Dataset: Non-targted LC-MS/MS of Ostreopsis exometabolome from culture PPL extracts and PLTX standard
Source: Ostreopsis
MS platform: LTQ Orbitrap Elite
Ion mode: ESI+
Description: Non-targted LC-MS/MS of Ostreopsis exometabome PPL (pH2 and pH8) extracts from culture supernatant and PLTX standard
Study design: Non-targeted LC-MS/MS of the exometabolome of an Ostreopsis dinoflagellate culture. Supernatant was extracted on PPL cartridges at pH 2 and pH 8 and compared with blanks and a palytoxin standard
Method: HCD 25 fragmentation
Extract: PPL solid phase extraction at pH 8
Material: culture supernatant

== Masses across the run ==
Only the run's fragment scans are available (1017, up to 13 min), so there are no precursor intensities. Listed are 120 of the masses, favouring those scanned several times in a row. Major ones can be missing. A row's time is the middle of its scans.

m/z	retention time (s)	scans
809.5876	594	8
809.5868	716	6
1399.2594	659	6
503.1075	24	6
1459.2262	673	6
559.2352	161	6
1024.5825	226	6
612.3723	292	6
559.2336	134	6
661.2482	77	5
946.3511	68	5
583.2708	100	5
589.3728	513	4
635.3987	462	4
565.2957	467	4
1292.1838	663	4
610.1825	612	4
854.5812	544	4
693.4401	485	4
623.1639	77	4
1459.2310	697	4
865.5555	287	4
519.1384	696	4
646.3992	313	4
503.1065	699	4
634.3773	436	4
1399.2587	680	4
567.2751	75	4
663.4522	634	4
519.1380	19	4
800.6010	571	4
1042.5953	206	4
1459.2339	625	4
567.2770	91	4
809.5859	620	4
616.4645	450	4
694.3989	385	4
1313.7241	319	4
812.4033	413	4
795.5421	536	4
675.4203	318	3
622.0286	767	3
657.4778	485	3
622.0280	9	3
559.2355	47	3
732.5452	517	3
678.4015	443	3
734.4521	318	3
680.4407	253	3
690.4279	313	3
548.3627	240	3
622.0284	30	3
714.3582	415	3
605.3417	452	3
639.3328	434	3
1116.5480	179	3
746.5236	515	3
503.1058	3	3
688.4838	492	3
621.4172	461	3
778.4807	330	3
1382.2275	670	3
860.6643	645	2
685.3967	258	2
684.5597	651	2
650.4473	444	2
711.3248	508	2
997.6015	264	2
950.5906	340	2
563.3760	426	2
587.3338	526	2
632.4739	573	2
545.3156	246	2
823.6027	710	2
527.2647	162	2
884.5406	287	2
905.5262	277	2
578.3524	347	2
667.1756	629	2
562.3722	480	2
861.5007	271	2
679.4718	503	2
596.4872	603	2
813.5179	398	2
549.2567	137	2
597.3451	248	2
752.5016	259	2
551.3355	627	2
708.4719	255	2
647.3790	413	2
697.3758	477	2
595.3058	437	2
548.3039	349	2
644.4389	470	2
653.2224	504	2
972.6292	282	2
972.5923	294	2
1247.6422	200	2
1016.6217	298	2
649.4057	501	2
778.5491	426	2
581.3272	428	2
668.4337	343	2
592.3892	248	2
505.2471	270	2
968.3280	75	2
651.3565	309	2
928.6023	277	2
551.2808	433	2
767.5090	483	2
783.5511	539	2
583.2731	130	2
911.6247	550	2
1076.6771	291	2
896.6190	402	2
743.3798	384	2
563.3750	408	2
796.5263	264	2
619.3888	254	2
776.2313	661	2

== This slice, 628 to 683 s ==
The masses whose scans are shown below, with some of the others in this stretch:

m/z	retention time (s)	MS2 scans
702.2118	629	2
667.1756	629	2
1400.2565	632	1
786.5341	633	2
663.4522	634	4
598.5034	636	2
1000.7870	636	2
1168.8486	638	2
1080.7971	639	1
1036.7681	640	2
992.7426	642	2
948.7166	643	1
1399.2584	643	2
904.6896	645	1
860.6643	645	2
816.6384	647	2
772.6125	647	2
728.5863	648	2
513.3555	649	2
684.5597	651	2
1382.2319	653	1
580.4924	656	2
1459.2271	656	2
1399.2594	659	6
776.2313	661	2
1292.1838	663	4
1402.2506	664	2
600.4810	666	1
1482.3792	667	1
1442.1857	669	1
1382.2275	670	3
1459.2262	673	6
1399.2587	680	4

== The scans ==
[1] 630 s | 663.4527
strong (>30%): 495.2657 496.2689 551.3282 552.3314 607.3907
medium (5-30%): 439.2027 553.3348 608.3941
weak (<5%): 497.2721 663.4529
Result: Neutral formula C42H63O4P ([M+H]+); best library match Tris(2,4-di-tert-butylphenyl)phosphate, SMILES CC(C)(C)c1ccc(OP(=O)(Oc2ccc(C(C)(C)C)cc2C(C)(C)C)Oc2ccc(C(C)(C)C)cc2C(C)(C)C)c(C(C)(C)C)c1.
Peak formulas, by exact mass: 439.2027 C26H32O4P+ | 495.2657 C30H40O4P+ | 551.3282 C34H48O4P+ | 607.3907 C38H56O4P+ | 663.4529 C42H64O4P+ (precursor)

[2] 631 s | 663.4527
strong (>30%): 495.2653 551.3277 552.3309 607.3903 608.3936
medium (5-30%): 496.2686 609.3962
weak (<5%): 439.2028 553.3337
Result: [M+H]+, C42H63O4P, CC(C)(C)c1ccc(OP(=O)(Oc2ccc(C(C)(C)C)cc2C(C)(C)C)Oc2ccc(C(C)(C)C)cc2C(C)(C)C)c(C(C)(C)C)c1, Tris(2,4-di-tert-butylphenyl)phosphate [level 2]. (Organic acids and derivatives > Organic phosphoric acids and derivatives).
Peak formulas, by exact mass: 439.2028 C26H32O4P+ | 495.2653 C30H40O4P+ | 551.3277 C34H48O4P+ | 607.3903 C38H56O4P+

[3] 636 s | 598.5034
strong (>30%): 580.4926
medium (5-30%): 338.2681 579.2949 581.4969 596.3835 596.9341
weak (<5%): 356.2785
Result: Best ion formula, uncertain: C35H68NO6+. Estimated probability 0.87.
Peak formulas, by exact mass: 338.2681 C20H36NO3+ | 580.4926 C35H66NO5+

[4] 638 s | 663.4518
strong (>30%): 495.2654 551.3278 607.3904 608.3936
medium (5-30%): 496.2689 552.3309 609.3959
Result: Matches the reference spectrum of Tris(2,4-di-tert-butylphenyl)phosphate. Formula C42H63O4P, ion [M+H]+, structure CC(C)(C)c1ccc(OP(=O)(Oc2ccc(C(C)(C)C)cc2C(C)(C)C)Oc2ccc(C(C)(C)C)cc2C(C)(C)C)c(C(C)(C)C)c1.
Peak formulas, by exact mass: 495.2654 C30H40O4P+ | 551.3278 C34H48O4P+ | 607.3904 C38H56O4P+

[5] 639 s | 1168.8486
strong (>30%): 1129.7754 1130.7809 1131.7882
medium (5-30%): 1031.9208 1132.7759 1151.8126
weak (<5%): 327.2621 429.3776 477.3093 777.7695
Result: Best ion formula, uncertain: C58H122NO21+. This scan alone may not settle the call. Much of the strong signal is not assigned to this ion.

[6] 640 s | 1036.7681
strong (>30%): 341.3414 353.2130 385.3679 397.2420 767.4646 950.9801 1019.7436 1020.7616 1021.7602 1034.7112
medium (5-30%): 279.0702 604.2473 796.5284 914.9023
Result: Best ion formula, uncertain: C52H110NO18+. This scan alone may not settle the call.

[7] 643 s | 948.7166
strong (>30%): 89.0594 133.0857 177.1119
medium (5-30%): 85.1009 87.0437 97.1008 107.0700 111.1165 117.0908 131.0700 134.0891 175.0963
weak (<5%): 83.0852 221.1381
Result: Likely formula C48H98O16 ([M+NH4]+, ion C48H102NO16+). Estimated probability 0.89.
Structure candidates for C48H98O16 [M+NH4]+, most likely first: CCCCCCCCCCCCCCCCCCOCCOCCOCCOCCOCCOCCOCCOCCOCCOCCOCCOCCOCCOCCOCCO, p=48% | something else, p=52%
Peak formulas, by exact mass: 83.0852 C6H11+ | 85.1009 C6H13+ | 87.0437 C4H7O2+ | 89.0594 C4H9O2+ | 97.1008 C7H13+ | 107.0700 C4H11O3+ | 111.1165 C8H15+ | 117.0908 C6H13O2+ | 131.0700 C6H11O3+ | 175.0963 C8H15O4+ | 177.1119 C8H17O4+ | 221.1381 C10H21O5+

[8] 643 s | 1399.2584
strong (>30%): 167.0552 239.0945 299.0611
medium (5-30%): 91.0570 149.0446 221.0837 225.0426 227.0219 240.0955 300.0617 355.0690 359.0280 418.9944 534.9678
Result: Likely siloxane background ion. Estimated probability 0.95.

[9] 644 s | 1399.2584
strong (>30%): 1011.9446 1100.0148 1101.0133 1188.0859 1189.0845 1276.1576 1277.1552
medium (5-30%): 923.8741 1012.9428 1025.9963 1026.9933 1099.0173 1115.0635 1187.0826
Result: Likely siloxane background ion. This scan alone may not settle the call. Estimated probability 0.93.

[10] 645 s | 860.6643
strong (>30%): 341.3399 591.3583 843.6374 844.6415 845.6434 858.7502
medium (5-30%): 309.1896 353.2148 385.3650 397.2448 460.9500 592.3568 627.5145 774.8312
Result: Composition C44H94NO14+; not identified further. This scan alone may not settle the call.

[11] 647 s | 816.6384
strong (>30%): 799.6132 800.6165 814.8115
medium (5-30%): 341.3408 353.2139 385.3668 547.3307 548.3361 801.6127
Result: Likely formula C42H86O13 ([M+NH4]+, ion C42H90NO13+). This scan alone may not settle the call. Estimated probability 0.90.
Peak formulas, by exact mass: 341.3408 C22H45O2+ | 385.3668 C24H49O3+ | 547.3307 C24H51O13+ | 799.6132 C42H87O13+

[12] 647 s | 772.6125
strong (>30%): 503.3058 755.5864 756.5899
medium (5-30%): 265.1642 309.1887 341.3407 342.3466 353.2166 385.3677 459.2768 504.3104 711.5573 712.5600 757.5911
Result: [M+NH4]+ of C40H82O12; a weak lead is CCCCCCCCCCCCCCCCCCOCCOCCOCCOCCOCCOCCOCCOCCOCCOCCOCCO or something close to it. Estimated probability 0.67. Likely class: Organooxygen compounds. This scan alone may not settle the call.
Peak formulas, by exact mass: 265.1642 C12H25O6+ | 309.1887 C14H29O7+ | 341.3407 C22H45O2+ | 353.2166 C16H33O8+ | 385.3677 C24H49O3+ | 503.3058 C22H47O12+ | 711.5573 C38H79O11+ | 755.5864 C40H83O12+

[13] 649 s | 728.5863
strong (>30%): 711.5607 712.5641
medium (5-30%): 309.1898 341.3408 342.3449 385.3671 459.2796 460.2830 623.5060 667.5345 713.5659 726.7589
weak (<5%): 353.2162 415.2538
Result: Likely formula C38H78O11 ([M+NH4]+, ion C38H82NO11+). Estimated probability 0.92. Likely class: Organooxygen compounds. This scan alone may not settle the call.
Structure candidates for C38H78O11 [M+NH4]+, most likely first: CCCCCCCCCCCCCCCCCCOCCOCCOCCOCCOCCOCCOCCOCCOCCOCCO, p=47% | something else, p=53%
Peak formulas, by exact mass: 309.1898 C14H29O7+ | 341.3408 C22H45O2+ | 353.2162 C16H33O8+ | 385.3671 C24H49O3+ | 415.2538 C18H39O10+ | 459.2796 C20H43O11+ | 623.5060 C34H71O9+ | 667.5345 C36H75O10+ | 711.5607 C38H79O11+

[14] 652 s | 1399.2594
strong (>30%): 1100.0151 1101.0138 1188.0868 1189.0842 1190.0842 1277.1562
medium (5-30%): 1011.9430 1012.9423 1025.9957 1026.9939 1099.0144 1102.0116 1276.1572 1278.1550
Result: Likely siloxane background ion. This scan alone may not settle the call. Estimated probability 0.93.

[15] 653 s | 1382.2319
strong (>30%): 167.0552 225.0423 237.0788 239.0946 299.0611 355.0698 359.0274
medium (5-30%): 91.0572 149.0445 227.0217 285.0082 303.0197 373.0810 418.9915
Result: Likely siloxane background ion. Estimated probability 0.95.

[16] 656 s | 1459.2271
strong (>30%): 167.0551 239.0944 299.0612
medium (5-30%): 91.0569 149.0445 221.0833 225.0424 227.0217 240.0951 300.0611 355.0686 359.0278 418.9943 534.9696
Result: Likely siloxane background ion. Estimated probability 0.95.

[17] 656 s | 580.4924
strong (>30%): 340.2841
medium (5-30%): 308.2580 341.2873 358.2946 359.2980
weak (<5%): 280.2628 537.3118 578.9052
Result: Composition C35H66NO5+; not identified further. Estimated probability 0.96.
Structure candidates for C35H65NO5 [M+H]+, most likely first: COC(=O)CNC(=O)CC(CCCCCCCCCCCC(C)C)OC(=O)CCC=CCCCCCCCC(C)C, p=17% | something else, p=83%
Peak formulas, by exact mass: 308.2580 C19H34NO2+ | 340.2841 C20H38NO3+ | 358.2946 C20H40NO4+

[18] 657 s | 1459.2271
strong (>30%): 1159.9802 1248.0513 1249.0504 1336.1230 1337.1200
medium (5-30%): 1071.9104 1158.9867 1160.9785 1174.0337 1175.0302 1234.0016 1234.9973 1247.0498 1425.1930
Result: Likely siloxane background ion. This scan alone may not settle the call. Estimated probability 0.93.

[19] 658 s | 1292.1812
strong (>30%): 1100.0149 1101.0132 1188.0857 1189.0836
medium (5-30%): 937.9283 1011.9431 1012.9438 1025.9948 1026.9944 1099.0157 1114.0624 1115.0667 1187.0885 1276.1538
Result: Likely siloxane background ion. This scan alone may not settle the call. Estimated probability 0.93.

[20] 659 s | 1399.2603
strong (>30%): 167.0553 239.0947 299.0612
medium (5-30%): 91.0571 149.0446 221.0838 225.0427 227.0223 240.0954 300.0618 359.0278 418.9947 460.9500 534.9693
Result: Likely siloxane background ion. Estimated probability 0.95.

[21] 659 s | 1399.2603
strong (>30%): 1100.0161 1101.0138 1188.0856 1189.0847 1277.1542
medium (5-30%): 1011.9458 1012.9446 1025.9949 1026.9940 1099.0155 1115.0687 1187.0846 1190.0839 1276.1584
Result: Likely siloxane background ion. This scan alone may not settle the call. Estimated probability 0.93.

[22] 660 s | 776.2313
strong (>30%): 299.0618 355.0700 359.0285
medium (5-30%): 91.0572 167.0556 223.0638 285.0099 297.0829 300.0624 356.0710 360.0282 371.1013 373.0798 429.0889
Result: Likely siloxane background ion. Estimated probability 0.95.

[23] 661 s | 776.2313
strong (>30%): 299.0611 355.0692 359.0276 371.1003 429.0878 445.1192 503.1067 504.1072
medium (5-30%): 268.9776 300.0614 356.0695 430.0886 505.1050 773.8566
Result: Likely siloxane background ion. Estimated probability 0.95.

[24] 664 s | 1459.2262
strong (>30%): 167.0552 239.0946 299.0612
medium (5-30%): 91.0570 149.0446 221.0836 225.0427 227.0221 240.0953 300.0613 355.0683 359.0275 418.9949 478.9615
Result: Likely siloxane background ion. Estimated probability 0.95.

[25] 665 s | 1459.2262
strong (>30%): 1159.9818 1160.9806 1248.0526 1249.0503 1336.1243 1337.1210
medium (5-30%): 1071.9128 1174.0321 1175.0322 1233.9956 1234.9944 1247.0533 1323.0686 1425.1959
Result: Likely siloxane background ion. This scan alone may not settle the call. Estimated probability 0.93.

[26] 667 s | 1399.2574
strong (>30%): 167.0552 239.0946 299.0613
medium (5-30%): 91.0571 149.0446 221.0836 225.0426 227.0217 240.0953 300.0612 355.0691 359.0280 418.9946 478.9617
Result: Likely siloxane background ion. Estimated probability 0.95.

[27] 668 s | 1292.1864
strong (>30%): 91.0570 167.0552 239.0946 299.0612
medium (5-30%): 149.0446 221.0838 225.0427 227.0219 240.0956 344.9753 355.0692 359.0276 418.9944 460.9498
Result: Likely siloxane background ion. Estimated probability 0.95.

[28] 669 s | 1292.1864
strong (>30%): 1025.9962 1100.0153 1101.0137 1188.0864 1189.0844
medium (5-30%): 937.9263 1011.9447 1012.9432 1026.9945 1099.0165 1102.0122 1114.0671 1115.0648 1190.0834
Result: Likely siloxane background ion. This scan alone may not settle the call. Estimated probability 0.93.

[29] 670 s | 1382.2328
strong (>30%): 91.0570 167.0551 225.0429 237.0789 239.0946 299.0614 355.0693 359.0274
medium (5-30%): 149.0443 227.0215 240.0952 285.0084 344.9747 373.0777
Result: Likely siloxane background ion. Estimated probability 0.95.

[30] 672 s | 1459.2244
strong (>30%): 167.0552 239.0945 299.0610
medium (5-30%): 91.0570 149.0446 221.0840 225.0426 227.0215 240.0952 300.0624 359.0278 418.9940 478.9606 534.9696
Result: Likely siloxane background ion. Estimated probability 0.95.

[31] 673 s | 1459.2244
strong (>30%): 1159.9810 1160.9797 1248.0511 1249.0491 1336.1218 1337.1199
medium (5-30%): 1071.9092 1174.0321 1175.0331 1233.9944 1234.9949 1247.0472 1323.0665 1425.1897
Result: Likely siloxane background ion. This scan alone may not settle the call. Estimated probability 0.93.

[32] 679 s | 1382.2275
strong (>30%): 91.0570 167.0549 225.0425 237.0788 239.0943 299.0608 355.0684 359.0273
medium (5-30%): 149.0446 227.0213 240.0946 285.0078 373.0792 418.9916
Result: Likely siloxane background ion. Estimated probability 0.95.

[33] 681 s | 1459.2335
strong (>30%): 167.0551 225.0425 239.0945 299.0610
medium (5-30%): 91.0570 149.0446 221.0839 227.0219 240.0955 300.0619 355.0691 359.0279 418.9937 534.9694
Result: Likely siloxane background ion. Estimated probability 0.95.

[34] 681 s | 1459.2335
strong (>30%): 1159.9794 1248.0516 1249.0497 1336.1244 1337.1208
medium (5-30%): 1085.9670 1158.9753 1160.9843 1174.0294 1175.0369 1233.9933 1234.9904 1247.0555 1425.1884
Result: Likely siloxane background ion. This scan alone may not settle the call. Estimated probability 0.93.

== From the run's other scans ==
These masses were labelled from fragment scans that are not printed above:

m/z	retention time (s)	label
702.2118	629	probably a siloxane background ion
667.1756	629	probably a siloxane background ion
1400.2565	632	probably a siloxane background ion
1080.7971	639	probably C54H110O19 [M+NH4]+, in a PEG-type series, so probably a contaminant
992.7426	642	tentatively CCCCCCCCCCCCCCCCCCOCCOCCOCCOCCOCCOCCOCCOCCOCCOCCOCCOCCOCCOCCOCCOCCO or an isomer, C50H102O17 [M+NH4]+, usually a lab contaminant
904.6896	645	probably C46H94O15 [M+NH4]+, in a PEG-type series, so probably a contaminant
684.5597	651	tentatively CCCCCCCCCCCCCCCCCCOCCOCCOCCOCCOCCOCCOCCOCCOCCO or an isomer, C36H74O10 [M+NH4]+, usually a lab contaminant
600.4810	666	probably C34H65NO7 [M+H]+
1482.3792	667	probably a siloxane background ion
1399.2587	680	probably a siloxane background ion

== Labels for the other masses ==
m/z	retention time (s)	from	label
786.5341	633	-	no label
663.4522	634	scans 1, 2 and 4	putatively Tris(2,4-di-tert-butylphenyl)phosphate, C42H63O4P [M+H]+, usually a lab contaminant
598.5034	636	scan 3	tentatively C35H68NO6+
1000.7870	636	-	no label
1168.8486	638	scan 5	tentatively C58H122NO21+ (the spectrum may be mixed)
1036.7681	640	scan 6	tentatively C52H110NO18+, in a PEG-type series, so probably a contaminant
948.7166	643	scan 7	probably C48H98O16 [M+NH4]+, in a PEG-type series, so probably a contaminant
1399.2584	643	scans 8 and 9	probably a siloxane background ion
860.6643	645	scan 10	probably C44H94NO14+, in a PEG-type series, so probably a contaminant
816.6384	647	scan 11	probably C42H86O13 [M+NH4]+, in a PEG-type series, so probably a contaminant
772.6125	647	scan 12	tentatively CCCCCCCCCCCCCCCCCCOCCOCCOCCOCCOCCOCCOCCOCCOCCOCCOCCO or an isomer, C40H82O12 [M+NH4]+, usually a lab contaminant
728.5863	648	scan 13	probably C38H78O11 [M+NH4]+, in a PEG-type series, so probably a contaminant
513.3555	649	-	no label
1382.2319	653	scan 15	probably a siloxane background ion
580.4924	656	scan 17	C35H66NO5+
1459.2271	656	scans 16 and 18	probably a siloxane background ion
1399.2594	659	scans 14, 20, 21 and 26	probably a siloxane background ion
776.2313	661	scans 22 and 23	probably a siloxane background ion
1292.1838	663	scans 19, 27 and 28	probably a siloxane background ion
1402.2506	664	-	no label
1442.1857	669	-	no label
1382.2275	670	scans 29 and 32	probably a siloxane background ion
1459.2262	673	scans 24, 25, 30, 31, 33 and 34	probably a siloxane background ion